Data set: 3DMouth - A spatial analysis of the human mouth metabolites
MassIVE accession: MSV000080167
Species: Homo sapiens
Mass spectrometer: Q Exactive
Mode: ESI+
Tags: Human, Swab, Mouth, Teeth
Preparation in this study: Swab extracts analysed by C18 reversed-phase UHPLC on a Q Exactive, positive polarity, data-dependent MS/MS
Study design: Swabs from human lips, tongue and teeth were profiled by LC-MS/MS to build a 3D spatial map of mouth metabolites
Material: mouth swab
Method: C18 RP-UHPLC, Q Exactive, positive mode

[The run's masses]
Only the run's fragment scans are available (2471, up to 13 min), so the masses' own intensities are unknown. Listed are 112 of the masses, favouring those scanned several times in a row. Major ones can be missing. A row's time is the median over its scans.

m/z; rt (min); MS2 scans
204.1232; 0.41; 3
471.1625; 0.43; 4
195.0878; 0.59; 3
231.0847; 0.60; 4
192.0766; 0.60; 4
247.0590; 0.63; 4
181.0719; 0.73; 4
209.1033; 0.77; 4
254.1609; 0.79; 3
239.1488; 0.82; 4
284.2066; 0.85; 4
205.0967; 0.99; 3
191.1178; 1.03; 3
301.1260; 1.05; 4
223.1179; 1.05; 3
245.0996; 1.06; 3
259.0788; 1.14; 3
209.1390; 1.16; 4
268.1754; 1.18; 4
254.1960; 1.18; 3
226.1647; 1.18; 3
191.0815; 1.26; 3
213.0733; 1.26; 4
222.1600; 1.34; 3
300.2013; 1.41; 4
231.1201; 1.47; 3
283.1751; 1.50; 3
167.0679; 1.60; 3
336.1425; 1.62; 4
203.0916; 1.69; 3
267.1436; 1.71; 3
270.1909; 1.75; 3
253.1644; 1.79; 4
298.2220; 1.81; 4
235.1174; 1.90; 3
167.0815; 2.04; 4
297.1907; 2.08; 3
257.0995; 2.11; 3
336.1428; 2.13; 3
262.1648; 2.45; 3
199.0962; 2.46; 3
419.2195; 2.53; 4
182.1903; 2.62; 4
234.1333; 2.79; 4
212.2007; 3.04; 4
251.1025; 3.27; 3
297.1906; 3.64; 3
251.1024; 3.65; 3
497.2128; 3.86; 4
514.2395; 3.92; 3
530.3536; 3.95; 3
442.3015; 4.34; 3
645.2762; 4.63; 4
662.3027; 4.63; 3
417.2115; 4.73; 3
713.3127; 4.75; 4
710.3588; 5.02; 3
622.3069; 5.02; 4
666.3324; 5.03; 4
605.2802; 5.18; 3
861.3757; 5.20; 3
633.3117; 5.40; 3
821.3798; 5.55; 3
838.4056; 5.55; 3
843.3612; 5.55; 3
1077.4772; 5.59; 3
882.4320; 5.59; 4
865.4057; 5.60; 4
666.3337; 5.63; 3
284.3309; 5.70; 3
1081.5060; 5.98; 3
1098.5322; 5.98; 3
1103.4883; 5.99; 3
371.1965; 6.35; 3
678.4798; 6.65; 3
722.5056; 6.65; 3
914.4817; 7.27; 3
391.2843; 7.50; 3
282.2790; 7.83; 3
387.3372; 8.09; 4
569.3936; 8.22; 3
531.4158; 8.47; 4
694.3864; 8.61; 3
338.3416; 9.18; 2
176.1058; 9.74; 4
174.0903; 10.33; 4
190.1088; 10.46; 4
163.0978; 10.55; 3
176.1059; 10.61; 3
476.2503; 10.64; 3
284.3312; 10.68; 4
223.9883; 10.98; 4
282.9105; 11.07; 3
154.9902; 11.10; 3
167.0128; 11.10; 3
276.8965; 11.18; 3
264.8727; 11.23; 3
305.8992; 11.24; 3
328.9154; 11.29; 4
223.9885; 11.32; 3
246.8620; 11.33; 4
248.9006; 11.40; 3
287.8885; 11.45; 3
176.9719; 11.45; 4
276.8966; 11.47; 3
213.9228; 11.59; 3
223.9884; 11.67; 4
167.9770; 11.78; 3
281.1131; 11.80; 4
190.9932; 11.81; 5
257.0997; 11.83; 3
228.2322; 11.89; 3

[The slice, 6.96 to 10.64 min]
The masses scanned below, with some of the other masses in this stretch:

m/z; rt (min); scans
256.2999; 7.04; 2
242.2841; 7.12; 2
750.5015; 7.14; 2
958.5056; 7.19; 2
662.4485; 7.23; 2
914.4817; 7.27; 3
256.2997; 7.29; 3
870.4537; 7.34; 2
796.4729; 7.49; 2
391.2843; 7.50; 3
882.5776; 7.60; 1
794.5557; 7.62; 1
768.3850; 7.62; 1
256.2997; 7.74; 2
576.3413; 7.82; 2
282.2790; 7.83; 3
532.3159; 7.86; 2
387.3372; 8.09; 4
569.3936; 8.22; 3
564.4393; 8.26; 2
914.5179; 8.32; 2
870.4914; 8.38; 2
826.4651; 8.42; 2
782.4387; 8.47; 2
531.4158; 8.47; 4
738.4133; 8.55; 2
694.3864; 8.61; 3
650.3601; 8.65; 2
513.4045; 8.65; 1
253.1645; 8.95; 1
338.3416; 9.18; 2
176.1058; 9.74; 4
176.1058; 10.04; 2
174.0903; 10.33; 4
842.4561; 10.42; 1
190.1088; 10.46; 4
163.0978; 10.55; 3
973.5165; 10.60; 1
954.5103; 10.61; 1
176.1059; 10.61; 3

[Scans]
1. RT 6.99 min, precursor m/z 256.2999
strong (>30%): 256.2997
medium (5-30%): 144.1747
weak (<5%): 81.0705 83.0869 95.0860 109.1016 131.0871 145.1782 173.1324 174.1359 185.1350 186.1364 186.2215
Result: Ion formula C17H38N+; adduct and structure open.
Peak formulas, by exact mass: 144.1747 C9H22N+; 186.2215 C12H28N+; 256.2997 precursor

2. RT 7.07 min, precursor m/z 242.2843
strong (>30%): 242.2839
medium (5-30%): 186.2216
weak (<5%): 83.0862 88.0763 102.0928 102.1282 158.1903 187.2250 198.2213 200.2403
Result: Ion formula C16H36N+; adduct and structure open.
Peak formulas, by exact mass: 83.0862 C6H11+; 102.1282 C6H16N+; 158.1903 C10H24N+; 186.2216 C12H28N+; 198.2213 C13H28N+; 242.2839 precursor

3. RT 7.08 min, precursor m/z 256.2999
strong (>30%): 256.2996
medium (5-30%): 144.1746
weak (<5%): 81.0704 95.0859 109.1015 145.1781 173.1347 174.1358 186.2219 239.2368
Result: Ion formula C17H38N+; adduct and structure open.
Peak formulas, by exact mass: 144.1746 C9H22N+; 186.2219 C12H28N+; 256.2996 precursor

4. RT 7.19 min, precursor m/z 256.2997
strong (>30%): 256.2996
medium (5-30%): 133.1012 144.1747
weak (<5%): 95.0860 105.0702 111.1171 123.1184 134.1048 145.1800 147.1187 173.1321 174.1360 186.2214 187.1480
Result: Ion formula C17H38N+; adduct and structure open. Likely class: Organonitrogen compounds.
Peak formulas, by exact mass: 111.1171 C8H15+; 144.1747 C9H22N+; 186.2214 C12H28N+; 256.2996 precursor

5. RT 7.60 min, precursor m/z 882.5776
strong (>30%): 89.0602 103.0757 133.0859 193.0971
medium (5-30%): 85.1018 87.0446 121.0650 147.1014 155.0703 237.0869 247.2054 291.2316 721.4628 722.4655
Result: Best ion formula, uncertain: C44H84NO16+.
Peak formulas, by exact mass: 85.1018 C6H13+; 87.0446 C4H7O2+; 89.0602 C4H9O2+; 103.0757 C5H11O2+; 121.0650 C8H9O+; 147.1014 C7H15O3+; 247.2054 C17H27O+; 291.2316 C19H31O2+

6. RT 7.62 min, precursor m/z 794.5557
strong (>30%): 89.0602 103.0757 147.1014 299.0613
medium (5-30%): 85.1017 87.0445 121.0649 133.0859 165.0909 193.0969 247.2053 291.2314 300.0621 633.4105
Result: Low-mass fragments fit 121.0649 C8H9O+, 103.0757 C5H11O2+, 89.0602 C4H9O2+, 87.0445 C4H7O2+, 85.1017 C6H13+. Often a marker: 89.0602 (polyethylene glycol unit); isomers are possible. No confident formula. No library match.

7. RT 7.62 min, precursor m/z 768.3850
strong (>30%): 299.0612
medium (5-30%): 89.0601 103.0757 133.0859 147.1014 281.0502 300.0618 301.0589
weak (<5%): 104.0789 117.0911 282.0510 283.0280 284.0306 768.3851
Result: Likely siloxane background ion.

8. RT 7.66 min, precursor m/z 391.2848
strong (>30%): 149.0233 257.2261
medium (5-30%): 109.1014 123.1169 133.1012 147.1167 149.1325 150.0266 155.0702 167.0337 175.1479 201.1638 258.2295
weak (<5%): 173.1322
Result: Likely formula C24H38O4 ([M+H]+, ion C24H39O4+).
Peak formulas, by exact mass: 109.1014 C8H13+; 123.1169 C9H15+; 147.1167 C11H15+; 149.0233 C8H5O3+; 149.1325 C11H17+; 167.0337 C8H7O4+; 173.1322 C13H17+; 175.1479 C13H19+; 201.1638 C15H21+; 257.2261 C19H29+
Candidates for C24H38O4 [M+H]+, with the chance of each: CC(C)C1=CC2=CCC3C(C)(C(=O)OCCOCCO)CCCC3(C)C2CC1: 5%; CCOC(=O)C1(C)CCCC2(C)C3CCC4(C)CC3(CCC12)CC4OC(C)=O (in silico): 5%; COC(=O)C1(C)CCCC2(C)C3CCC4CC3(CCC12)CC4(C)COC(C)=O: 3%; CCOC(=O)C1(C)CCCC2(C)C3CCC4CC3(CCC12)CC4COC(C)=O (in silico): 3%; other: 84%

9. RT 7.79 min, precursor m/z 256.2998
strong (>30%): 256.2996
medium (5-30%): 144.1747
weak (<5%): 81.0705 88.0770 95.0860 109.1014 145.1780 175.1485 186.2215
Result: Ion formula C17H38N+; adduct and structure open.
Peak formulas, by exact mass: 144.1747 C9H22N+; 186.2215 C12H28N+; 256.2996 precursor

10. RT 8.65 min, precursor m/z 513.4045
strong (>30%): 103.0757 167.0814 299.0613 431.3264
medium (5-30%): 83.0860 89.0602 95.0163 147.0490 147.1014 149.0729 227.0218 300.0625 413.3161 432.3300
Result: Ion formula C32H53N2O3+; adduct and structure open. This ion alone may not settle the call.
Peak formulas, by exact mass: 83.0860 C6H11+; 103.0757 C5H11O2+; 147.1014 C7H15O3+; 167.0814 C8H11N2O2+; 413.3161 C26H41N2O2+; 431.3264 C26H43N2O3+

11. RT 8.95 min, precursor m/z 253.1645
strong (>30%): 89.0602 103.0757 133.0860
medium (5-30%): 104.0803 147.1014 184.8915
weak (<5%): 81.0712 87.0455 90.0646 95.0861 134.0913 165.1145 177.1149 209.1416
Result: Likely 2,5,8,11,14-Pentaoxahexadecan-16-ol, COCCOCCOCCOCCOCCO or a close isomer (C11H24O6, [M+H]+). Likely class: Organooxygen compounds.
Peak formulas, by exact mass: 89.0602 C4H9O2+; 103.0757 C5H11O2+; 147.1014 C7H15O3+
Candidates for C11H24O6 [M+H]+, with the chance of each: 2,5,8,11,14-Pentaoxahexadecan-16-ol, COCCOCCOCCOCCOCCO: 42%; other: 58%

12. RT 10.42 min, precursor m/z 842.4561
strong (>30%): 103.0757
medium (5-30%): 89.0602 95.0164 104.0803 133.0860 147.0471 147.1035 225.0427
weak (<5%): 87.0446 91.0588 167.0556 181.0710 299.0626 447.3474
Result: Low-mass fragments fit 103.0757 C5H11O2+, 89.0602 C4H9O2+. No confident formula. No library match.

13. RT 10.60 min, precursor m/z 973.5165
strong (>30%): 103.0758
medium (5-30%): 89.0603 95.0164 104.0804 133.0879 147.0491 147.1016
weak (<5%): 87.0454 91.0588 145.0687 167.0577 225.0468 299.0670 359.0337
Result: Low-mass fragments fit 103.0758 C5H11O2+, 89.0603 C4H9O2+. No confident formula. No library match.

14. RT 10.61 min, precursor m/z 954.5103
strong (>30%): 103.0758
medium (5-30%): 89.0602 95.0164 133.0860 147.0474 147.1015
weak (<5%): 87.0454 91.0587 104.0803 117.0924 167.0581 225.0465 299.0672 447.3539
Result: Low-mass fragments fit 103.0758 C5H11O2+, 89.0602 C4H9O2+. No confident formula. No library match.

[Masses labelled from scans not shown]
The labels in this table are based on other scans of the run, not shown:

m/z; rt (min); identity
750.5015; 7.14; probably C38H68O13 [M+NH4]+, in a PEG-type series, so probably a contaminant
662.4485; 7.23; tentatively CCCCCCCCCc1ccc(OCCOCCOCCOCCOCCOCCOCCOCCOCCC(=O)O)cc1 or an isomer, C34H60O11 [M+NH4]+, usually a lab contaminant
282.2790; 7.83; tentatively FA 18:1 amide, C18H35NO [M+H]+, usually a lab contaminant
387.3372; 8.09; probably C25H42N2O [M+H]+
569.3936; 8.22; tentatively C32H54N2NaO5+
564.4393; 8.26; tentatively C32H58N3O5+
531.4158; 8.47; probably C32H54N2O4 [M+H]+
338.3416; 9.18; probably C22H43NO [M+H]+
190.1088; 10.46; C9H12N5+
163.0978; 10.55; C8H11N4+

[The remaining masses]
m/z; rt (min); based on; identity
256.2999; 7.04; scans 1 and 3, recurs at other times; C17H38N+ (perhaps background, or a peak's tail)
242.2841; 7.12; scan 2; C16H36N+
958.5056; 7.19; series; likely an ethoxylated polymer, in a series 44.026 Da apart in neutral mass
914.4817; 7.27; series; likely an ethoxylated polymer, in a series 44.026 Da apart in neutral mass
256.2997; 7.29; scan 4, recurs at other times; C17H38N+ (perhaps background, or a peak's tail)
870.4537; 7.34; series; likely an ethoxylated polymer, in a series 44.026 Da apart in neutral mass
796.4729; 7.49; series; likely an ethoxylated polymer, in a series 44.026 Da apart in neutral mass
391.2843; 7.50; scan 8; probably C24H38O4 [M+H]+
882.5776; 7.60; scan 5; tentatively C44H84NO16+
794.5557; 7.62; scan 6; unknown
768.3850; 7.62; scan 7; probably a siloxane background ion, in a PEG-type series, so probably a contaminant
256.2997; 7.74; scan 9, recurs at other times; C17H38N+ (perhaps background, or a peak's tail)
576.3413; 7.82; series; likely an ethoxylated polymer, in a series 44.026 Da apart in neutral mass
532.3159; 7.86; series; likely an ethoxylated polymer, in a series 44.026 Da apart in neutral mass
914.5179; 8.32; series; likely an ethoxylated polymer, in a series 44.026 Da apart in neutral mass
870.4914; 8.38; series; likely an ethoxylated polymer, in a series 44.026 Da apart in neutral mass
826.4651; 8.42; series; likely an ethoxylated polymer, in a series 44.026 Da apart in neutral mass
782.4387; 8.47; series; likely an ethoxylated polymer, in a series 44.026 Da apart in neutral mass
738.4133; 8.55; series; likely an ethoxylated polymer, in a series 44.026 Da apart in neutral mass
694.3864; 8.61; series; likely an ethoxylated polymer, in a series 44.026 Da apart in neutral mass
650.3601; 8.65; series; likely an ethoxylated polymer, in a series 44.026 Da apart in neutral mass
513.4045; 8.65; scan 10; probably C32H53N2O3+
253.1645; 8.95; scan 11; likely 2,5,8,11,14-Pentaoxahexadecan-16-ol or an isomer, C11H24O6 [M+H]+, usually a lab contaminant
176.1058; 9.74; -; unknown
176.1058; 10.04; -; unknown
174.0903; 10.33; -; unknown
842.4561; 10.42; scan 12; unknown
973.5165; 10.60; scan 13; unknown
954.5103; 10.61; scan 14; unknown
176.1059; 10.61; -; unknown